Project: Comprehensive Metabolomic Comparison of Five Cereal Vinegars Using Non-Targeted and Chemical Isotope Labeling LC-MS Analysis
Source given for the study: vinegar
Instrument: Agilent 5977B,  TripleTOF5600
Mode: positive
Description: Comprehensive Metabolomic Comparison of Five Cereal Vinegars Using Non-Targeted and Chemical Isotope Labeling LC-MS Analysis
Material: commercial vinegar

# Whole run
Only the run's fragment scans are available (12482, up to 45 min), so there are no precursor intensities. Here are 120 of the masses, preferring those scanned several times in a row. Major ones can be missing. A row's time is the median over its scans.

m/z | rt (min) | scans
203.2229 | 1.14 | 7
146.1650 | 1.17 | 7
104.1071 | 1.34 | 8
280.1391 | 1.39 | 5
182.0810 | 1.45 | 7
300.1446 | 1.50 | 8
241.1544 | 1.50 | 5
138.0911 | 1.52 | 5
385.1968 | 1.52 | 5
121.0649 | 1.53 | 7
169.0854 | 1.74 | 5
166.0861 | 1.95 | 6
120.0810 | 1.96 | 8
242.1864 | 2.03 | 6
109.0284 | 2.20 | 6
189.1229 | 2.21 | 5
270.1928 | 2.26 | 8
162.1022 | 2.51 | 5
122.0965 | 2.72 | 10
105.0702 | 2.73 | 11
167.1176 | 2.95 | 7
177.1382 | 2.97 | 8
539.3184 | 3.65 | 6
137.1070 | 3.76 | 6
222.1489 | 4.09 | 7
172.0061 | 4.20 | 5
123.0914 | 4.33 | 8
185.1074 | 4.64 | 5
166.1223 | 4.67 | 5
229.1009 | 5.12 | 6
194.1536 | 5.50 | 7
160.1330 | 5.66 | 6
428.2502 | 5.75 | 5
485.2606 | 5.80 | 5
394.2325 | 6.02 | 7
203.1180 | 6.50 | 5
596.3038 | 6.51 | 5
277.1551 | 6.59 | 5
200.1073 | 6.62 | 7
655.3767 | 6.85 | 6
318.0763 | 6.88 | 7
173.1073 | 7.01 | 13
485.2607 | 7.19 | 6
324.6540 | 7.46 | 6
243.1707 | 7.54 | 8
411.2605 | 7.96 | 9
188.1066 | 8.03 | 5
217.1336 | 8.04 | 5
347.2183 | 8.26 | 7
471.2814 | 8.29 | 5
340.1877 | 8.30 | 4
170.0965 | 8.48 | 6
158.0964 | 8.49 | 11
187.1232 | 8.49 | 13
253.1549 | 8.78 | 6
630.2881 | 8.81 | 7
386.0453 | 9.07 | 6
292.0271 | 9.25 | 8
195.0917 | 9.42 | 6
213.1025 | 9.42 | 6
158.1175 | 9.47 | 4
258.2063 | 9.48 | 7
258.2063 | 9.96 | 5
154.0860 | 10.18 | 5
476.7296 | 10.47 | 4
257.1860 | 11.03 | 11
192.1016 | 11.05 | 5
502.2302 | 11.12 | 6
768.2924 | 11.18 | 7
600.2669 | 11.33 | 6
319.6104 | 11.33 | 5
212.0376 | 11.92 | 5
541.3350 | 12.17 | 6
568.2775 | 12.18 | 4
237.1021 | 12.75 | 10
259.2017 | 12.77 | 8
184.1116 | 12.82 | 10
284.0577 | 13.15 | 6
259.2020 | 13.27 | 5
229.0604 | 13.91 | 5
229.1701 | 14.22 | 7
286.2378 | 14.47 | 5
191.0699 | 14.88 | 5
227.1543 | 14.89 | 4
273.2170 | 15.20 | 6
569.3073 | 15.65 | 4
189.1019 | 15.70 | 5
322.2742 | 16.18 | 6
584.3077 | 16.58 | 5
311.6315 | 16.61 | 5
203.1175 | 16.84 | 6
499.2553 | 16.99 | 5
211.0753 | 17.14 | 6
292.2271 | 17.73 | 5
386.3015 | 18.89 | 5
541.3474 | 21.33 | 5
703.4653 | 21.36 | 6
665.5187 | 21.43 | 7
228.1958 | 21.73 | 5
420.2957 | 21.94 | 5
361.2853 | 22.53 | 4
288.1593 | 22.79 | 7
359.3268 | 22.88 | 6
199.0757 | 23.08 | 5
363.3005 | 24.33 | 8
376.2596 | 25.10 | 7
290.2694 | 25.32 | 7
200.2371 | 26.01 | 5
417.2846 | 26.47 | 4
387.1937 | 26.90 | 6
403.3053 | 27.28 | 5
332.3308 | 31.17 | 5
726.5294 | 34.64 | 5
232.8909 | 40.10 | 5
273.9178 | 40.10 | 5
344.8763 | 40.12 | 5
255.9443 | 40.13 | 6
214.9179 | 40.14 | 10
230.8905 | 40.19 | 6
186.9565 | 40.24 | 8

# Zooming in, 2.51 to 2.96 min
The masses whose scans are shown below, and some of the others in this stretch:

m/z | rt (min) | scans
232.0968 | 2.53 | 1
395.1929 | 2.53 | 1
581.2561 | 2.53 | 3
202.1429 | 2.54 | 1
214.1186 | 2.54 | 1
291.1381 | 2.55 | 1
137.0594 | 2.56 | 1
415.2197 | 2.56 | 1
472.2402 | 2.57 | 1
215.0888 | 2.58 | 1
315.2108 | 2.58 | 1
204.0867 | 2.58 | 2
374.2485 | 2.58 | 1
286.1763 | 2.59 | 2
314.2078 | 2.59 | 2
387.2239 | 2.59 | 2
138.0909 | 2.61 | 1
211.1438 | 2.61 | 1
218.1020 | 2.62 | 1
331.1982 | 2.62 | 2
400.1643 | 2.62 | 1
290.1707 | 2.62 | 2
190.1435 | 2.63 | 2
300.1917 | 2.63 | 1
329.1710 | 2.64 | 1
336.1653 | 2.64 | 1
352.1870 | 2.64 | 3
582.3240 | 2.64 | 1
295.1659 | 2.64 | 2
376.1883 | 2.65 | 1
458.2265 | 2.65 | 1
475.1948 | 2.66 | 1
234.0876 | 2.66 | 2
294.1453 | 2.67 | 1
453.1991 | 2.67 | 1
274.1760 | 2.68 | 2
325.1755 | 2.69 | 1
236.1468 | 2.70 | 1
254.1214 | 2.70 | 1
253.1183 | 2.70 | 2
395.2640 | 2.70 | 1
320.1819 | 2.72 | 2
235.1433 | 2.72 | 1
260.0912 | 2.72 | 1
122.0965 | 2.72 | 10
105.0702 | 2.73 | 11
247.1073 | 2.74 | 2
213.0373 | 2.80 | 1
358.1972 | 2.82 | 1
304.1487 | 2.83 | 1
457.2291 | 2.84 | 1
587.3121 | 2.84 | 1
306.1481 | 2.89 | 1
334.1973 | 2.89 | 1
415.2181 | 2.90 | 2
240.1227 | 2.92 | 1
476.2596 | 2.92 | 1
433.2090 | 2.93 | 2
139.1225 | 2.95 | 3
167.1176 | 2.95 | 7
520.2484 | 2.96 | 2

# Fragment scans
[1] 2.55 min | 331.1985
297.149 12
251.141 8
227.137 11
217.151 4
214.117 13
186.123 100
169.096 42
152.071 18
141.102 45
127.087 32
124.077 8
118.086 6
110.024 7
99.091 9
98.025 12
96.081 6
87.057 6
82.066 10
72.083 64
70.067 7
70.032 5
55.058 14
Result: Tentatively Asn-Val-Val, CC(C)C(NC(=O)C(NC(=O)C(N)CC(N)=O)C(C)C)C(=O)O or a related isomer (C14H26N4O5, [M+H]+). (p = 0.51). Class: Polypeptides.
Peak formulas, by exact mass:
m/z 82.066 C5H8N+
m/z 87.057 C3H7N2O+
m/z 96.081 C6H10N+
m/z 110.024 C5H4NO2+
m/z 118.086 C5H12NO2+
m/z 127.087 C6H11N2O+
m/z 141.102 C7H13N2O+
m/z 152.071 C8H10NO2+
m/z 169.096 C8H13N2O2+
m/z 186.123 C8H16N3O2+
m/z 251.141 C13H19N2O3+

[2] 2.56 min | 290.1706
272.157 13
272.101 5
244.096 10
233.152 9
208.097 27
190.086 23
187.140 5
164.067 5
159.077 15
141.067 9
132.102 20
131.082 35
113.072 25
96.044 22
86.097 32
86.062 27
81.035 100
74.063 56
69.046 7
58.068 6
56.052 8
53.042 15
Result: Ion C12H24N3O5+, likely [M+H]+ of C12H23N3O5; structure open.

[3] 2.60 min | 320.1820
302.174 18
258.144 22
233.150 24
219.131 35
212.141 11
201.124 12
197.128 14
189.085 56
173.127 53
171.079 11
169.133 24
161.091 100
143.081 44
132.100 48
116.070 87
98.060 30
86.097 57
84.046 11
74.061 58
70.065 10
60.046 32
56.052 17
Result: Ion C13H26N3O6+, likely [M+H]+ of C13H25N3O6; structure open. (p = 0.97). Class: Polypeptides.
Peak formulas, by exact mass:
m/z 60.046 C2H6NO+
m/z 70.065 C4H8N+
m/z 74.061 C3H8NO+
m/z 86.097 C5H12N+
m/z 98.060 C5H8NO+
m/z 116.070 C5H10NO2+
m/z 143.081 C6H11N2O2+
m/z 169.133 C9H17N2O+
m/z 171.079 C10H9N3+•
m/z 197.128 C10H17N2O2+
m/z 201.124 C9H17N2O3+
m/z 233.150 C10H21N2O4+ (C3H5NO2 lost)
m/z 258.144 C11H20N3O4+ (C2H6O2 lost)
m/z 302.174 C13H24N3O5+ (H2O lost)

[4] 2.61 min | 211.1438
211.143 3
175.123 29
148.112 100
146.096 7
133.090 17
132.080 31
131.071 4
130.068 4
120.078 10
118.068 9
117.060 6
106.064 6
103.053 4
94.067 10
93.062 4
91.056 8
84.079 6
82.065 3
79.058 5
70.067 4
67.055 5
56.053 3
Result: Ion formula C11H19N2O2+; adduct and structure open. This ion alone may not settle the call. (p = 0.97).
Peak formulas, by exact mass:
m/z 67.055 C5H7+
m/z 106.064 C7H8N+
m/z 146.096 C10H12N+
m/z 148.112 C10H14N+ (CH5NO2 lost)
m/z 175.123 C11H15N2+ (2 H2O lost)
m/z 211.143 precursor

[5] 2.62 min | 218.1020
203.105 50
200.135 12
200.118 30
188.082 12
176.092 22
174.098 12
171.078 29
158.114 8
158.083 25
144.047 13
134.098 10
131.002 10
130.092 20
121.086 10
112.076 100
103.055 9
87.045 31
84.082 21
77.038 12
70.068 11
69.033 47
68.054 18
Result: Ion C9H16NO5+, likely [M+H]+ of C9H15NO5; structure open. (p = 0.77). Class: Carboxylic acids and derivatives.
Peak formulas, by exact mass:
m/z 69.033 C4H5O+
m/z 77.038 C6H5+
m/z 84.082 C5H10N+
m/z 87.045 C4H7O2+
m/z 103.055 C8H7+
m/z 112.076 C6H10NO+
m/z 121.086 C5H13O3+ (C4H3NO2 lost)
m/z 158.083 C7H12NO3+ (C2H4O2 lost)
m/z 176.092 C7H14NO4+ (C2H2O lost)

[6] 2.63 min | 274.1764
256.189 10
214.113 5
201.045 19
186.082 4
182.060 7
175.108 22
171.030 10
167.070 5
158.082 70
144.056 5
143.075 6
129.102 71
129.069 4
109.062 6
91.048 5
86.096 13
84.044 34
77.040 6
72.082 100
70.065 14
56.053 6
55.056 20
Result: Ion C12H24N3O4+, likely [M+H]+ of C12H23N3O4; structure open. (p = 0.96). Class: Carboxylic acids and derivatives.
Peak formulas, by exact mass:
m/z 70.065 C4H8N+
m/z 72.082 C4H10N+
m/z 77.040 C6H5+
m/z 84.044 C4H6NO+
m/z 86.096 C5H12N+
m/z 129.069 C10H9+
m/z 129.102 C6H13N2O+
m/z 144.056 C8H6N3+
m/z 158.082 C7H12NO3+
m/z 167.070 C9H11O3+
m/z 175.108 C7H15N2O3+ (C5H9NO lost)

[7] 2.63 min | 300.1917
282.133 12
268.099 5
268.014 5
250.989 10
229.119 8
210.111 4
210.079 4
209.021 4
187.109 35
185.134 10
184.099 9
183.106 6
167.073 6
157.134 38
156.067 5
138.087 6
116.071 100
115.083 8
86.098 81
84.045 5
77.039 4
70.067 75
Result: Ion C14H26N3O4+, likely [M+H]+ of C14H25N3O4; structure open. (p = 0.93). Class: Carboxylic acids and derivatives.
Ranked candidates for C14H25N3O4 [M+H]+:
0.11 Ala-Ile-Pro, CCC(C)C(NC(=O)C(C)N)C(=O)N1CCCC1C(=O)O
0.09 Ala-Leu-Pro, CC(C)CC(NC(=O)C(C)N)C(=O)N1CCCC1C(=O)O
0.80 something else
Peak formulas, by exact mass:
m/z 77.039 C6H5+
m/z 84.045 C4H6NO+
m/z 86.098 C5H12N+
m/z 116.071 C5H10NO2+
m/z 138.087 C3H12N3O3+
m/z 156.067 C7H10NO3+
m/z 157.134 C8H17N2O+
m/z 184.099 C9H14NO3+
m/z 187.109 C8H15N2O3+
m/z 229.119 C10H17N2O4+ (C4H9N lost)

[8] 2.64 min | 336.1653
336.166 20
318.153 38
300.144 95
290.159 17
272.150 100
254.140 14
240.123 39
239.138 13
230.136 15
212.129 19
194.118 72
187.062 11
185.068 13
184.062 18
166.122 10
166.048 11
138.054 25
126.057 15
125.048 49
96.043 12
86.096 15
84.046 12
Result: Ion C14H26NO8+, likely [M+H]+ of C14H25NO8; structure open. (p = 0.96). Class: Carboxylic acids and derivatives.
Peak formulas, by exact mass:
m/z 84.046 C4H6NO+
m/z 86.096 C5H12N+
m/z 125.048 C6H7NO2+•
m/z 166.122 C10H16NO+
m/z 184.062 C8H10NO4+
m/z 185.068 C8H11NO4+•
m/z 187.062 C11H9NO2+•
m/z 194.118 C11H16NO2+
m/z 212.129 C11H18NO3+
m/z 240.123 C12H18NO4+
m/z 254.140 C13H20NO4+
m/z 272.150 C13H22NO5+ (CH2O2 + H2O lost)
m/z 290.159 C13H24NO6+ (CH2O2 lost)
m/z 300.144 C14H22NO6+ (2 H2O lost)
m/z 336.166 precursor

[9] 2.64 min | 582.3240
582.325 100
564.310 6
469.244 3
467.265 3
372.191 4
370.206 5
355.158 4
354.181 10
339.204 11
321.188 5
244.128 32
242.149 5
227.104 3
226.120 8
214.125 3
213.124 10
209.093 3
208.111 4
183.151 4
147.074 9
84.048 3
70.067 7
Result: Tentative composition C26H44N7O8+. (p = 0.72).
Ranked candidates:
0.11 CCC(C)C(NC(=O)C1CCCN1C(=O)C(N)CCC(N)=O)C(=O)NC(CCC(N)=O)C(=O)N1CCCC1C(=O)O as [M+H]+ (in silico)
0.04 CC(=O)NC(CCCCN)C(=O)NC(CC(=O)O)C(=O)NC(C(=O)NC(Cc1cccc(O)c1)C(N)=O)C(C)C as [M+NH4]+
0.85 something else
Peak formulas, by exact mass:
m/z 208.111 C15H14N+
m/z 209.093 C10H13N2O3+
m/z 213.124 C10H17N2O3+
m/z 226.120 C10H16N3O3+
m/z 321.188 C11H25N6O5+
m/z 355.158 C10H23N6O8+
m/z 370.206 C11H28N7O7+
m/z 582.325 precursor

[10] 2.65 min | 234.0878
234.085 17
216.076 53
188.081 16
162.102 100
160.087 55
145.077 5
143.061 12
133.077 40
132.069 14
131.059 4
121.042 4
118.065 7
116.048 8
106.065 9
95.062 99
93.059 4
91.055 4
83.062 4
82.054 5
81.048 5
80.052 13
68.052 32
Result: Ion C11H12N3O3+, likely [M+H]+ of C11H11N3O3; structure open. (p = 0.92).
Peak formulas, by exact mass:
m/z 95.062 C5H7N2+
m/z 106.065 C7H8N+
m/z 118.065 C8H8N+
m/z 132.069 C8H8N2+•
m/z 133.077 C8H9N2+
m/z 143.061 C9H7N2+ (C2H5NO3 lost)
m/z 145.077 C9H9N2+ (C2H3NO3 lost)
m/z 160.087 C9H10N3+ (C2H2O3 lost)
m/z 162.102 C9H12N3+ (C2O3 lost)
m/z 188.081 C10H10N3O+ (CH2O2 lost)

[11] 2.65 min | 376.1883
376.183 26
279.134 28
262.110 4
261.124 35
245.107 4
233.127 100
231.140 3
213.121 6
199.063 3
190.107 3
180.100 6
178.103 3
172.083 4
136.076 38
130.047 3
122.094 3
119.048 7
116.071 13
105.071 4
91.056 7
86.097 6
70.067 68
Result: Ion C19H26N3O5+, likely [M+H]+ of C19H25N3O5; structure open. (p = 0.96).
Ranked candidates for C19H25N3O5 [M+H]+:
0.46 Pro-Tyr-Pro, O=C(NC(Cc1ccc(O)cc1)C(=O)N1CCCC1C(=O)O)C1CCCN1
0.06 Tyr-Pro-Pro, NC(Cc1ccc(O)cc1)C(=O)N1CCCC1C(=O)N1CCCC1C(=O)O
0.48 something else
Peak formulas, by exact mass:
m/z 86.097 C5H12N+
m/z 91.056 C7H7+
m/z 116.071 C5H10NO2+
m/z 136.076 C8H10NO+
m/z 261.124 C14H17N2O3+
m/z 279.134 C14H19N2O4+ (C5H7NO lost)
m/z 376.183 precursor

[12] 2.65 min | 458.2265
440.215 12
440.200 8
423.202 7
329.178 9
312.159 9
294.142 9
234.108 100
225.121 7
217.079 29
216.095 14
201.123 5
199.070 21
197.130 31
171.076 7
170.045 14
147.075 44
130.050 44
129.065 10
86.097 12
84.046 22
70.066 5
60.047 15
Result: Ion C19H32N5O8+, likely [M+H]+ of C19H31N5O8; structure open. (p = 0.95). Class: Polypeptides.
Peak formulas, by exact mass:
m/z 70.066 C4H8N+
m/z 86.097 C5H12N+
m/z 129.065 C5H9N2O2+
m/z 130.050 C5H8NO3+
m/z 170.045 C7H8NO4+
m/z 171.076 C7H11N2O3+
m/z 197.130 C10H17N2O2+
m/z 201.123 C9H17N2O3+
m/z 234.108 C8H16N3O5+
m/z 294.142 C9H20N5O6+
m/z 440.215 C19H30N5O7+ (H2O lost)

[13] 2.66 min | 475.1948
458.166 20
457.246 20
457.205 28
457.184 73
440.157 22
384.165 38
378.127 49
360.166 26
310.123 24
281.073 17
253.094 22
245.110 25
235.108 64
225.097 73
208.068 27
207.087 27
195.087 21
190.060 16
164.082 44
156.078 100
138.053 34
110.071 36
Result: Neutral losses: H2O to 457.184. Tentative formulas, best first: C24H26F3N4O3+, score 0.27.

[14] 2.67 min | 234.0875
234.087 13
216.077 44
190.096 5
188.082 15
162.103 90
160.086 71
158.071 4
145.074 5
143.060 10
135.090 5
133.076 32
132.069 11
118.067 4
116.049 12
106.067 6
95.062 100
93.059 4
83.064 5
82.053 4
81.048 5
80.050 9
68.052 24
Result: Ion C11H12N3O3+, likely [M+H]+ of C11H11N3O3; structure open. (p = 0.92).
Peak formulas, by exact mass:
m/z 80.050 C5H6N+
m/z 95.062 C5H7N2+
m/z 116.049 C8H6N+
m/z 132.069 C8H8N2+•
m/z 133.076 C8H9N2+
m/z 143.060 C9H7N2+ (C2H5NO3 lost)
m/z 158.071 C9H8N3+ (C2H4O3 lost)
m/z 160.086 C9H10N3+ (C2H2O3 lost)
m/z 162.103 C9H12N3+ (C2O3 lost)
m/z 188.082 C10H10N3O+ (CH2O2 lost)
m/z 216.077 C11H10N3O2+ (H2O lost)
m/z 234.087 precursor

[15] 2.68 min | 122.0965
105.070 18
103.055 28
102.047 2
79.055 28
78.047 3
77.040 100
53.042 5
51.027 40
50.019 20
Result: Ion formula C8H12N+; adduct and structure open. (p = 0.99).
Peak formulas, by exact mass:
m/z 77.040 C6H5+ (C2H7N lost)
m/z 79.055 C6H7+ (C2H5N lost)
m/z 105.070 C8H9+ (NH3 lost)

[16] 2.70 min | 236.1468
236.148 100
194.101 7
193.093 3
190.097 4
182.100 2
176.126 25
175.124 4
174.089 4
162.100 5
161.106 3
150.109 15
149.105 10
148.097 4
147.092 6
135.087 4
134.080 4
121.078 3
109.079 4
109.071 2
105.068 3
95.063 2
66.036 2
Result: Ion formula C13H19N2O2+; adduct and structure open. The selected precursor is its M+1 isotope peak.

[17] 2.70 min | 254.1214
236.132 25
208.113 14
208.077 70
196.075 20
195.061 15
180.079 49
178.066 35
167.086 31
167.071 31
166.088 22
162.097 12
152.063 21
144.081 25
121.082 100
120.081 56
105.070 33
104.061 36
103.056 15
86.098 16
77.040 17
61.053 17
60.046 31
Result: Fragments with one fitting formula: 120.081 C8H10N+, 105.070 C8H9+, 86.098 C5H12N+.

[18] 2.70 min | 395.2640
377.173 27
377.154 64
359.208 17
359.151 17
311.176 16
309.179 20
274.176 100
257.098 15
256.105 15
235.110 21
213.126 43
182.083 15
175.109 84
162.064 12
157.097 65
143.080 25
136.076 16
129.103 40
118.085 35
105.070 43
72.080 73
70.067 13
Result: Fragments with one fitting formula: 105.070 C8H9+, 72.080 C4H10N+.

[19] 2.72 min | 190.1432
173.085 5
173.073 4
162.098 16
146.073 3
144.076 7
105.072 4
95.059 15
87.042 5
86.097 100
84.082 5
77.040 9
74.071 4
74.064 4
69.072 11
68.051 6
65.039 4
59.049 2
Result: Ion C9H20NO3+, likely [M+H]+ of C9H19NO3; structure open. (p = 0.90).
Peak formulas, by exact mass:
m/z 65.039 C5H5+
m/z 68.051 C4H6N+
m/z 77.040 C6H5+
m/z 86.097 C5H12N+

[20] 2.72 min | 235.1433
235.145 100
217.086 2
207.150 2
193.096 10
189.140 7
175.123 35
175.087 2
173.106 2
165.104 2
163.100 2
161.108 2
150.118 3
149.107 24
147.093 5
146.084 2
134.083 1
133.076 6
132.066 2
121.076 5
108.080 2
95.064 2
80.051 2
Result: Ion C13H19N2O2+, likely [M+H]+ of C13H18N2O2; structure open. (p = 0.95).
Peak formulas, by exact mass:
m/z 108.080 C7H10N+
m/z 121.076 C7H9N2+
m/z 133.076 C8H9N2+
m/z 147.093 C9H11N2+ (C4H8O2 lost)
m/z 161.108 C10H13N2+ (C3H6O2 lost)
m/z 175.087 C10H11N2O+ (C3H8O lost)
m/z 175.123 C11H15N2+ (C2H4O2 lost)
m/z 189.140 C12H17N2+ (CH2O2 lost)
m/z 207.150 C12H19N2O+ (CO lost)
m/z 235.145 precursor

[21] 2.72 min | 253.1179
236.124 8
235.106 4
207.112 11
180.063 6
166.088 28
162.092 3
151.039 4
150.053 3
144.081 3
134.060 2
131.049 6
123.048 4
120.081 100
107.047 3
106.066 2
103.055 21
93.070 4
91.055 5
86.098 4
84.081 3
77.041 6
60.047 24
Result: Ser-phe, NC(CO)C(=O)NC(Cc1ccccc1)C(=O)O or a close isomer (C12H16N2O4, [M+H]+). (p = 0.93). Class: Carboxylic acids and derivatives.
Peak formulas, by exact mass:
m/z 91.055 C7H7+
m/z 103.055 C8H7+
m/z 120.081 C8H10N+
m/z 131.049 C9H7O+
m/z 207.112 C11H15N2O2+ (CH2O2 lost)

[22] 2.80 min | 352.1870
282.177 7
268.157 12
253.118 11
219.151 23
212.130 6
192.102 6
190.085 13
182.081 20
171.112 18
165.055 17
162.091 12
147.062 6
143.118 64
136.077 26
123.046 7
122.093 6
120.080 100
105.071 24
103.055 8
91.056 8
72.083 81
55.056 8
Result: Ion C17H26N3O5+, likely [M+H]+ of C17H25N3O5; structure open. (p = 0.94).
Ranked candidates for C17H25N3O5 [M+H]+:
0.16 Val-Ala-Tyr, CC(NC(=O)C(N)C(C)C)C(=O)NC(Cc1ccc(O)cc1)C(=O)O
0.84 something else
Peak formulas, by exact mass:
m/z 103.055 C8H7+
m/z 105.071 C8H9+
m/z 120.080 C8H10N+
m/z 122.093 C3H12N3O2+
m/z 136.077 C8H10NO+
m/z 143.118 C7H15N2O+
m/z 162.091 C10H12NO+
m/z 165.055 C9H9O3+
m/z 182.081 C9H12NO3+
m/z 192.102 C11H14NO2+
m/z 219.151 C13H19N2O+
m/z 253.118 C12H17N2O4+ (C5H9NO lost)

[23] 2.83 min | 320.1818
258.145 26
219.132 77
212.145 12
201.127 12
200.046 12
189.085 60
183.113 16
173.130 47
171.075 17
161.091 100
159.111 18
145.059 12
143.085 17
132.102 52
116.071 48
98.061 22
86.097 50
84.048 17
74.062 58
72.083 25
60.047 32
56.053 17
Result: Tentative composition C13H26N3O6+. The call may need more than this one scan.

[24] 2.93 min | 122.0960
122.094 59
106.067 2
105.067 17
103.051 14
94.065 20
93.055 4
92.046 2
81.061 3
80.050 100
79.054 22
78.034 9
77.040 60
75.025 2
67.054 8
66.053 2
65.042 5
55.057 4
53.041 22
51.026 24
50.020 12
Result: Neutral losses: C2H4 to 94.065, C3H6 to 80.050, C2H7N to 77.040. Tentative formulas, best first: C8H12N+, score 0.83. If right, neutral C8H11N, [M+H]+. Assuming C8H12N+: fragments: 94.065 C6H8N+, 80.050 C5H6N+, 79.054 C6H7+, 78.034 C5H4N+, 77.040 C6H5+, 67.054 C5H7+. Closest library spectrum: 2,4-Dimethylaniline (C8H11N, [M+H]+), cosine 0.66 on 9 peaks; too weak to name it.

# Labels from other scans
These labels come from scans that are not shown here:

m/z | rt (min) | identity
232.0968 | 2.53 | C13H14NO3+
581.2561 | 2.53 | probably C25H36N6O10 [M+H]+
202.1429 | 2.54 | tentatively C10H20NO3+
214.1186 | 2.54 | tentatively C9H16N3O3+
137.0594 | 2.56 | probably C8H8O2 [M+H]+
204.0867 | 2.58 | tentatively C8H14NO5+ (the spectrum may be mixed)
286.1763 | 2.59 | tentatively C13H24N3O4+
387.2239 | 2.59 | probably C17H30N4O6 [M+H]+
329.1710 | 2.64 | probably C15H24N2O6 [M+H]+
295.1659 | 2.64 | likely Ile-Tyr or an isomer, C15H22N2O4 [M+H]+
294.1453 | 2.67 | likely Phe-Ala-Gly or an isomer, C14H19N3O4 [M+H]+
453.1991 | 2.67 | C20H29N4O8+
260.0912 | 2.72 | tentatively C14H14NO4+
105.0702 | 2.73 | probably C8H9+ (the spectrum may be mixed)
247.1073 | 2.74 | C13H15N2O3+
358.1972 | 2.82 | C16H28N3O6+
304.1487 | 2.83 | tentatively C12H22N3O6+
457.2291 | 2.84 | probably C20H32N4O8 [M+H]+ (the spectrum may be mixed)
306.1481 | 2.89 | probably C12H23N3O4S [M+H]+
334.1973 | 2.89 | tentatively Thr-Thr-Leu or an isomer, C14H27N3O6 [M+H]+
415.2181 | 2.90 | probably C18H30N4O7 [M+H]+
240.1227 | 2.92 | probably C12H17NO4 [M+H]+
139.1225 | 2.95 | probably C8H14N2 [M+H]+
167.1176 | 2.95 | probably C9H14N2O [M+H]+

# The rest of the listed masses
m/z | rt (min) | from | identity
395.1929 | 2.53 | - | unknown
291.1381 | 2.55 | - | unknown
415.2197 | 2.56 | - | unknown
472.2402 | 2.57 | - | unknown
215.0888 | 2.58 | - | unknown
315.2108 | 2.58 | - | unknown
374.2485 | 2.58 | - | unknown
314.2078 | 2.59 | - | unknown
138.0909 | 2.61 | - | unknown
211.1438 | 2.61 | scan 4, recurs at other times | probably C11H19N2O2+ (perhaps background, or a peak's tail)
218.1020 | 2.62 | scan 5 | probably C9H15NO5 [M+H]+
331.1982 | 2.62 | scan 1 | tentatively Asn-Val-Val or an isomer, C14H26N4O5 [M+H]+
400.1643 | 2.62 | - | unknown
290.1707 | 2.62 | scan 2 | probably C12H23N3O5 [M+H]+
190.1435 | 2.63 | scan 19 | probably C9H19NO3 [M+H]+
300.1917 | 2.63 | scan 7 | probably C14H25N3O4 [M+H]+
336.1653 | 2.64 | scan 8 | probably C14H25NO8 [M+H]+
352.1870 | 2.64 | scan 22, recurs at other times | probably C17H25N3O5 [M+H]+ (perhaps background, or a peak's tail)
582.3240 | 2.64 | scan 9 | tentatively C26H44N7O8+
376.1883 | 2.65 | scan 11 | probably C19H25N3O5 [M+H]+
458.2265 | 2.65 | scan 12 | probably C19H31N5O8 [M+H]+
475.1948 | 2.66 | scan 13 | unknown
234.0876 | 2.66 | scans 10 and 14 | probably C11H11N3O3 [M+H]+
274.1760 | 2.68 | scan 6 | probably C12H23N3O4 [M+H]+
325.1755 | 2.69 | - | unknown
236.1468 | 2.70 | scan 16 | perhaps an isotope peak of C13H19N2O2+
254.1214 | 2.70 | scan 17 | unknown
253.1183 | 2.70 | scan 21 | Ser-phe or an isomer, C12H16N2O4 [M+H]+
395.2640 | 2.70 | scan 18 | unknown
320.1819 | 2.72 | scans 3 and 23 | probably C13H25N3O6 [M+H]+
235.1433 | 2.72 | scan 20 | probably C13H18N2O2 [M+H]+
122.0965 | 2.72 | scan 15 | C8H12N+
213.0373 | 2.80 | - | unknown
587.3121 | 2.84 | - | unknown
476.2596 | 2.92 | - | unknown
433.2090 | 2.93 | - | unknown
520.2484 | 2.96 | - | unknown